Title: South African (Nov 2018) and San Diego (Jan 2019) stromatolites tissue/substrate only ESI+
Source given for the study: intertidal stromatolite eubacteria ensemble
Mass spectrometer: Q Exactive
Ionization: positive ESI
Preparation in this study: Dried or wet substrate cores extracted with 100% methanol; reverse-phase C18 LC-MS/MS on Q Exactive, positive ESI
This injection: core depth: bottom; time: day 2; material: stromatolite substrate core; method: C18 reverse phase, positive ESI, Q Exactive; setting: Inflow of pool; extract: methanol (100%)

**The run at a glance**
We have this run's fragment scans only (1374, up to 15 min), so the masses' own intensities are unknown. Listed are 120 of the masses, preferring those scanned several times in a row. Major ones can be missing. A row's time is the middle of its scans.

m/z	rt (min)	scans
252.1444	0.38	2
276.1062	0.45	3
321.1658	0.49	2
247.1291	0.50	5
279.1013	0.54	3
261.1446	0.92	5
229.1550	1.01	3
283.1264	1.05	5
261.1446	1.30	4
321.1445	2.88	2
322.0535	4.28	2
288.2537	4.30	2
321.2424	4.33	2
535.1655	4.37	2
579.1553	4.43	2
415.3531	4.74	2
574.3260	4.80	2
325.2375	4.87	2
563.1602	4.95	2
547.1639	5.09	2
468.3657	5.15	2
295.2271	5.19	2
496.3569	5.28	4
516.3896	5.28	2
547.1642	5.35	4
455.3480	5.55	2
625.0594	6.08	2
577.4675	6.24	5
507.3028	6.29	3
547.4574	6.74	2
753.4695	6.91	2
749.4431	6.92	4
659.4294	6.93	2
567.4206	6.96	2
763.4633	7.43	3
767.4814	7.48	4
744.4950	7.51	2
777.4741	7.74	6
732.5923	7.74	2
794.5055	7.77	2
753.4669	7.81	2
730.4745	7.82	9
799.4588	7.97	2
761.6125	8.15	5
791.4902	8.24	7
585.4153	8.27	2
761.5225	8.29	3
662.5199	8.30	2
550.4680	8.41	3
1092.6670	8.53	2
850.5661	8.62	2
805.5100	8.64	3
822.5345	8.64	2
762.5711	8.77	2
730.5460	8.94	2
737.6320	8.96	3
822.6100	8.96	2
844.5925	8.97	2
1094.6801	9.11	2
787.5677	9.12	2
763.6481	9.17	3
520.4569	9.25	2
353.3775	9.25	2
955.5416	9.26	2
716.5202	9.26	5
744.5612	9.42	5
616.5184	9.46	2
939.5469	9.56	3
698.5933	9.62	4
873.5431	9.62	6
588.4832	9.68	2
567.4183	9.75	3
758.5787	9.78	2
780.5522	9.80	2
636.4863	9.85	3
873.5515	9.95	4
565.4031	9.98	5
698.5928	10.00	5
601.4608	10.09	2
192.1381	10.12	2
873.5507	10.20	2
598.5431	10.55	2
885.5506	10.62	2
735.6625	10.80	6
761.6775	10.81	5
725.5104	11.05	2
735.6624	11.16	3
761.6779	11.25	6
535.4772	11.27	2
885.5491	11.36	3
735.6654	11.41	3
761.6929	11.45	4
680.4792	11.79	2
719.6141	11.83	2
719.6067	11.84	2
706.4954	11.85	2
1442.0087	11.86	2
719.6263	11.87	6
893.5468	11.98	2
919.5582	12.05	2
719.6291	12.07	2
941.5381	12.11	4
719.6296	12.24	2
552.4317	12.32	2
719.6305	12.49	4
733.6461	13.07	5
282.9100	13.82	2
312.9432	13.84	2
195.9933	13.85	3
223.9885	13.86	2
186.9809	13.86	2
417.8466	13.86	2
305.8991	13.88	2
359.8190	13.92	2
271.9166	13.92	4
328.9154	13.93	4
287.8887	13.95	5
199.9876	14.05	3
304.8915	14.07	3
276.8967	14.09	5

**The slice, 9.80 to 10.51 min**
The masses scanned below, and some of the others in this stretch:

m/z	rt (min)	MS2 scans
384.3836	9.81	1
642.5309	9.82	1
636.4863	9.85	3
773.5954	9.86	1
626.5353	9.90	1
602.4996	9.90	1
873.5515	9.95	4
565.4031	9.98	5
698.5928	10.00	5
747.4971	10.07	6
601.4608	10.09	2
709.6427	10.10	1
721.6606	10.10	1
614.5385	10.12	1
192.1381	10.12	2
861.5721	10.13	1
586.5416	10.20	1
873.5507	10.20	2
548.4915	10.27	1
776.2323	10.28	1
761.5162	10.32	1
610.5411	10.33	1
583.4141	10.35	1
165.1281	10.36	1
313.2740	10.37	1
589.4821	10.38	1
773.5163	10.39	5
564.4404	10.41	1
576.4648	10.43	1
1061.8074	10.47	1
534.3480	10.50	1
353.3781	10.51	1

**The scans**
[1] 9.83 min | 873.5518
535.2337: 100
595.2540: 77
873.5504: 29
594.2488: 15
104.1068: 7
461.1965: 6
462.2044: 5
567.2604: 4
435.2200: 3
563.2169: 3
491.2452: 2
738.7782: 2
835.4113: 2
Likely formula C54H72N4O6 ([M+H]+, ion C54H73N4O6+). Confidence 0.83.
Fragment ions:
  m/z 104.1068 C5H14NO+
  m/z 535.2337 C32H31N4O4+
  m/z 594.2488 C34H34N4O6+•
  m/z 595.2540 C34H35N4O6+
  m/z 873.5504 precursor

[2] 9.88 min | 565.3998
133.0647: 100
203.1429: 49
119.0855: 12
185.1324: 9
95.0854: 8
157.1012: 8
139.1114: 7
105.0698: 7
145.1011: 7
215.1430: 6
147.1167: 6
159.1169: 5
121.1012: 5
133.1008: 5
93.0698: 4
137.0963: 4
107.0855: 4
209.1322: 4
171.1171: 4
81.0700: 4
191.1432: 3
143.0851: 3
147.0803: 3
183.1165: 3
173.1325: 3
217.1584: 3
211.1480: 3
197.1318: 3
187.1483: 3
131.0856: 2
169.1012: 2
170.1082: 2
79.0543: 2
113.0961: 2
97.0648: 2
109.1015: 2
By mass alone: 159.1169 C12H15+, 157.1012 C12H13+, 147.1167 C11H15+, 145.1011 C11H13+, 119.0855 C9H11+, 105.0698 C8H9+, 95.0854 C7H11+. Tentative formulas, best first: C35H53N2O4+ 0.49. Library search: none. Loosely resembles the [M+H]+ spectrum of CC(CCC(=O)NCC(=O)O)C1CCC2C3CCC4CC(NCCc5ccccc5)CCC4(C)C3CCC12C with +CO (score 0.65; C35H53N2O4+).

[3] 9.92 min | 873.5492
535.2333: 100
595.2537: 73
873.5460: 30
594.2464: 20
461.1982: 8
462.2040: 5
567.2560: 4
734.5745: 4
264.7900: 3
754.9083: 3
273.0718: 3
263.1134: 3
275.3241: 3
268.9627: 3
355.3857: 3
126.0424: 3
Likely formula C54H72N4O6 ([M+H]+, ion C54H73N4O6+). Confidence 0.82. Likely class: Tetrapyrroles and derivatives.
Fragment ions:
  m/z 461.1982 C29H25N4O2+
  m/z 535.2333 C32H31N4O4+
  m/z 594.2464 C34H34N4O6+•
  m/z 595.2537 C34H35N4O6+
  m/z 873.5460 precursor

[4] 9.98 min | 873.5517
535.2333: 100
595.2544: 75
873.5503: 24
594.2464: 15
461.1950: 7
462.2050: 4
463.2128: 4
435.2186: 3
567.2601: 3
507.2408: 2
Likely formula C54H72N4O6 ([M+H]+, ion C54H73N4O6+). Confidence 0.83. Likely class: Tetrapyrroles and derivatives.
Fragment ions:
  m/z 535.2333 C32H31N4O4+
  m/z 594.2464 C34H34N4O6+•
  m/z 595.2544 C34H35N4O6+
  m/z 873.5503 precursor

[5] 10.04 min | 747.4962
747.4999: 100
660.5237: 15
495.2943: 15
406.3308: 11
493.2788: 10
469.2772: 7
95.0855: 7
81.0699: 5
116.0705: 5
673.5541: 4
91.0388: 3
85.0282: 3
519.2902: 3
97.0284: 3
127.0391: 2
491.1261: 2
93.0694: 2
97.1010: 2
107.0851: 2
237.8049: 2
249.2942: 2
By mass alone: 127.0391 C6H7O3+, 116.0705 C5H10NO2+, 107.0851 C8H11+, 97.1010 C7H13+, 97.0284 C5H5O2+, 95.0855 C7H11+, 93.0694 C7H9+, 91.0388 C3H7O3+, 85.0282 C4H5O2+, 81.0699 C6H9+. Formula: undetermined. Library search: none.

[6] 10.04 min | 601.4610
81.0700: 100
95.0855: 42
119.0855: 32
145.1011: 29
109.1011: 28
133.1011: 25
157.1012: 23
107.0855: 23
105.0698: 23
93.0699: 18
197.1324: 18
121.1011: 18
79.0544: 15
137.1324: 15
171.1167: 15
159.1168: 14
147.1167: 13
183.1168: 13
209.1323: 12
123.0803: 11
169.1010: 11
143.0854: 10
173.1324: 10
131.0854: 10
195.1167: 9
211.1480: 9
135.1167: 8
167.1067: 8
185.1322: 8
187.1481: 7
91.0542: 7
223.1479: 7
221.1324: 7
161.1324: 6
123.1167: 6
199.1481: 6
Tentative formulas, best first: C41H61O3+ 0.69. The first would be C41H60O3 as [M+H]+. Assuming C41H61O3+: assigned ions: 223.1479 C17H19+, 221.1324 C17H17+, 211.1480 C16H19+, 209.1323 C16H17+, 199.1481 C15H19+, 197.1324 C15H17+, 195.1167 C15H15+, 187.1481 C14H19+, 185.1322 C14H17+, 183.1168 C14H15+, 173.1324 C13H17+, 171.1167 C13H15+, 169.1010 C13H13+, 167.1067 C10H15O2+, 161.1324 C12H17+, 159.1168 C12H15+, 157.1012 C12H13+, 147.1167 C11H15+, 145.1011 C11H13+, 143.0854 C11H11+, 137.1324 C10H17+, 135.1167 C10H15+, 133.1011 C10H13+, 131.0854 C10H11+, 123.1167 C9H15+, 123.0803 C8H11O+, 121.1011 C9H13+, 119.0855 C9H11+, 109.1011 C8H13+, 107.0855 C8H11+, 105.0698 C8H9+, 95.0855 C7H11+, 93.0699 C7H9+, 91.0542 C7H7+, 81.0700 C6H9+, 79.0544 C6H7+. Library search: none.

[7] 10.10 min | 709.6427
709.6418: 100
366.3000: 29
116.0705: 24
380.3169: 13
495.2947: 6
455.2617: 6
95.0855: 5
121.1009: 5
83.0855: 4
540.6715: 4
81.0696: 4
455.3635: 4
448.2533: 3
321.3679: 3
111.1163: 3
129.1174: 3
By mass alone: 121.1009 C9H13+, 116.0705 C5H10NO2+, 111.1163 C8H15+, 95.0855 C7H11+, 83.0855 C6H11+, 81.0696 C6H9+. Tentative formulas, best first: C43H85N2O5+ 0.25. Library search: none.

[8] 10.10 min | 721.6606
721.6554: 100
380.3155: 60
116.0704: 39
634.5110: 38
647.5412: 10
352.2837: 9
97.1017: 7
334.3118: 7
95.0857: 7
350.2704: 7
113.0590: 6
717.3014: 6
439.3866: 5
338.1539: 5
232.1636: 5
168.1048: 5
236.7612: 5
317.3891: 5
By mass alone: 116.0704 C5H10NO2+, 97.1017 C7H13+, 95.0857 C7H11+. Formula: undetermined. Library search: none.

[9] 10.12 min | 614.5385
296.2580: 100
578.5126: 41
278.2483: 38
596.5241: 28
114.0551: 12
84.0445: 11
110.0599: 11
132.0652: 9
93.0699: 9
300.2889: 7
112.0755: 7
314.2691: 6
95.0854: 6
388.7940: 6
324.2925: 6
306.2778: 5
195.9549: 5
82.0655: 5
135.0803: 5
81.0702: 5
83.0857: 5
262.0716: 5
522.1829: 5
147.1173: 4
Tentatively the lipid Cer 36:1;O5 (C36H71NO6, [M+H]+). Confidence 0.82.
Fragment ions:
  m/z 81.0702 C6H9+
  m/z 82.0655 C5H8N+
  m/z 83.0857 C6H11+
  m/z 84.0445 C4H6NO+
  m/z 93.0699 C7H9+
  m/z 95.0854 C7H11+
  m/z 110.0599 C6H8NO+
  m/z 112.0755 C6H10NO+
  m/z 114.0551 C5H8NO2+
  m/z 132.0652 C5H10NO3+
  m/z 135.0803 C9H11O+
  m/z 147.1173 C11H15+
  m/z 278.2483 C18H32NO+
  m/z 296.2580 C18H34NO2+
  m/z 300.2889 C18H38NO2+
  m/z 306.2778 C20H36NO+
  m/z 314.2691 C18H36NO3+
  m/z 578.5126 C36H68NO4+ (2 H2O lost)
  m/z 596.5241 C36H70NO5+ (H2O lost)

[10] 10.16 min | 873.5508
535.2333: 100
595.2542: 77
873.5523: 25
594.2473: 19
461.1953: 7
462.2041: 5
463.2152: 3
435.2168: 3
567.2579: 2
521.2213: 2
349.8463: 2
Likely formula C54H72N4O6 ([M+H]+, ion C54H73N4O6+). Confidence 0.83. Likely class: Tetrapyrroles and derivatives.
Fragment ions:
  m/z 535.2333 C32H31N4O4+
  m/z 594.2473 C34H34N4O6+•
  m/z 595.2542 C34H35N4O6+
  m/z 873.5523 precursor

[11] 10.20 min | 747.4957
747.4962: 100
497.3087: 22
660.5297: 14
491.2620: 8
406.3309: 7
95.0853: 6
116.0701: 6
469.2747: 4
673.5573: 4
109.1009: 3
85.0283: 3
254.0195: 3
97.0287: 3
By mass alone: 116.0701 C5H10NO2+, 109.1009 C8H13+, 97.0287 C5H5O2+, 95.0853 C7H11+, 85.0283 C4H5O2+. Formula: undetermined. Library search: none.

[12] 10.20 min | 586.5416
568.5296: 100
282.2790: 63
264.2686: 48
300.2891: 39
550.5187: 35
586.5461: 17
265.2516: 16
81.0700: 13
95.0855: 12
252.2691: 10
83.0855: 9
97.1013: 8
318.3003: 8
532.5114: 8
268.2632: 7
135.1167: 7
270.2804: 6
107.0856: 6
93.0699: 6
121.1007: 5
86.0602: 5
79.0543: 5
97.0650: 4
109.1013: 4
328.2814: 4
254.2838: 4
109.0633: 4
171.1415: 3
[M+H]+ of Cer 35:0;O4, C35H71NO5. Confidence 0.92.
Fragment ions:
  m/z 79.0543 C6H7+
  m/z 81.0700 C6H9+
  m/z 83.0855 C6H11+
  m/z 86.0602 C4H8NO+
  m/z 93.0699 C7H9+
  m/z 95.0855 C7H11+
  m/z 97.0650 C6H9O+
  m/z 97.1013 C7H13+
  m/z 107.0856 C8H11+
  m/z 109.1013 C8H13+
  m/z 121.1007 C9H13+
  m/z 135.1167 C10H15+
  m/z 252.2691 C17H34N+
  m/z 254.2838 C17H36N+
  m/z 264.2686 C18H34N+
  m/z 265.2516 C18H33O+
  m/z 268.2632 C17H34NO+
  m/z 270.2804 C17H36NO+
  m/z 282.2790 C18H36NO+
  m/z 300.2891 C18H38NO2+
  m/z 318.3003 C18H40NO3+
  m/z 550.5187 C35H68NO3+ (2 H2O lost)
  m/z 568.5296 C35H70NO4+ (H2O lost)
  m/z 586.5461 precursor

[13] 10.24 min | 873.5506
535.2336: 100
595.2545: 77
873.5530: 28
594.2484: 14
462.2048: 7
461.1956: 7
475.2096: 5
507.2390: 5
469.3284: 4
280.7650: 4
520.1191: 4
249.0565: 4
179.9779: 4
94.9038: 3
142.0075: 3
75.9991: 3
Likely formula C54H72N4O6 ([M+H]+, ion C54H73N4O6+). Confidence 0.82. Likely class: Tetrapyrroles and derivatives.
Fragment ions:
  m/z 469.3284 C25H45N2O6+
  m/z 507.2390 C31H31N4O3+
  m/z 535.2336 C32H31N4O4+
  m/z 594.2484 C34H34N4O6+•
  m/z 595.2545 C34H35N4O6+
  m/z 873.5530 precursor

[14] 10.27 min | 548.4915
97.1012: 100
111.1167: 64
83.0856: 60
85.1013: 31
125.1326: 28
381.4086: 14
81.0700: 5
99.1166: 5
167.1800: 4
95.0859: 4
By mass alone: 125.1326 C9H17+, 111.1167 C8H15+, 99.1166 C7H15+, 97.1012 C7H13+, 85.1013 C6H13+, 83.0856 C6H11+, 81.0700 C6H9+. Tentative formulas, best first: C37H62N3+ 0.09. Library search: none.

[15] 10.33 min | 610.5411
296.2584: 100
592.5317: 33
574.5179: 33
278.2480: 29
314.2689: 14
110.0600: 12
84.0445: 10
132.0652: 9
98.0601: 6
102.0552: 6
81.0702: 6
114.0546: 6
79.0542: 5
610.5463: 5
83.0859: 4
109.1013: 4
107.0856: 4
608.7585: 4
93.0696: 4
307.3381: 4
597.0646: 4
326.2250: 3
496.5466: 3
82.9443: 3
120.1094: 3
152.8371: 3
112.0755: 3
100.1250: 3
Likely formula C37H71NO5 ([M+H]+, ion C37H72NO5+). Confidence 0.81.
Fragment ions:
  m/z 79.0542 C6H7+
  m/z 81.0702 C6H9+
  m/z 83.0859 C6H11+
  m/z 84.0445 C4H6NO+
  m/z 98.0601 C5H8NO+
  m/z 102.0552 C4H8NO2+
  m/z 110.0600 C6H8NO+
  m/z 114.0546 C5H8NO2+
  m/z 132.0652 C5H10NO3+
  m/z 278.2480 C18H32NO+
  m/z 296.2584 C18H34NO2+
  m/z 314.2689 C18H36NO3+
  m/z 574.5179 C37H68NO3+ (2 H2O lost)
  m/z 592.5317 C37H70NO4+ (H2O lost)
  m/z 610.5463 precursor

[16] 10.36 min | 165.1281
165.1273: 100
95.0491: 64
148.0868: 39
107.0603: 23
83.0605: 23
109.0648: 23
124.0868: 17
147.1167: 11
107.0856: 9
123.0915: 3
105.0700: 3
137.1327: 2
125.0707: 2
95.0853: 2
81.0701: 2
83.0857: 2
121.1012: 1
Composition C11H17O+; not identified further. Confidence 1.00.
Fragment ions:
  m/z 95.0491 C6H7O+ (C5H10 lost)
  m/z 105.0700 C8H9+ (C3H8O lost)
  m/z 107.0856 C8H11+ (C3H6O lost)
  m/z 109.0648 C7H9O+ (C4H8 lost)
  m/z 147.1167 C11H15+ (H2O lost)
  m/z 165.1273 precursor

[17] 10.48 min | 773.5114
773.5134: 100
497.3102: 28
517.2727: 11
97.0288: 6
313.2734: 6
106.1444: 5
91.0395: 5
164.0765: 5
By mass alone: 97.0288 C5H5O2+, 91.0395 C3H7O3+. Formula: undetermined. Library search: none.

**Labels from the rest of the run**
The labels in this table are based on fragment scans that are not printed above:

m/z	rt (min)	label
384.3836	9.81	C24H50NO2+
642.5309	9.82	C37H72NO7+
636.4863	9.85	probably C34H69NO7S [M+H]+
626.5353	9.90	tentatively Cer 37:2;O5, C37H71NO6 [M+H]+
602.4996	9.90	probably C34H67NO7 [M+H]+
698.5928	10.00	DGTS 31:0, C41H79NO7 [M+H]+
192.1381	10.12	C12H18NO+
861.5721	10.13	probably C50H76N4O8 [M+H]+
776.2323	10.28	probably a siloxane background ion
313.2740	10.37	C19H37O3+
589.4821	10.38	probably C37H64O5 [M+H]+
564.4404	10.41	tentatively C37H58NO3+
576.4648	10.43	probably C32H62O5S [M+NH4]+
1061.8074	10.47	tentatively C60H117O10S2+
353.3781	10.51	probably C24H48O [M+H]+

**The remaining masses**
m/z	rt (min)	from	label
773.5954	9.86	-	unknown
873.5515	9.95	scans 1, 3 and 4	probably C54H72N4O6 [M+H]+
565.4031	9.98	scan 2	unknown
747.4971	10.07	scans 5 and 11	unknown
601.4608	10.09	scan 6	unknown
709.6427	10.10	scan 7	unknown
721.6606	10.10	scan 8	unknown
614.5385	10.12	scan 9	tentatively Cer 36:1;O5, C36H71NO6 [M+H]+
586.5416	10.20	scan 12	Cer 35:0;O4, C35H71NO5 [M+H]+
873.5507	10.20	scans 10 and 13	probably C54H72N4O6 [M+H]+
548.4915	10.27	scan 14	unknown
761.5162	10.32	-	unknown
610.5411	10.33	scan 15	probably C37H71NO5 [M+H]+
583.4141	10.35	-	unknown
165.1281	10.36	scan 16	C11H17O+
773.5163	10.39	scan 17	unknown
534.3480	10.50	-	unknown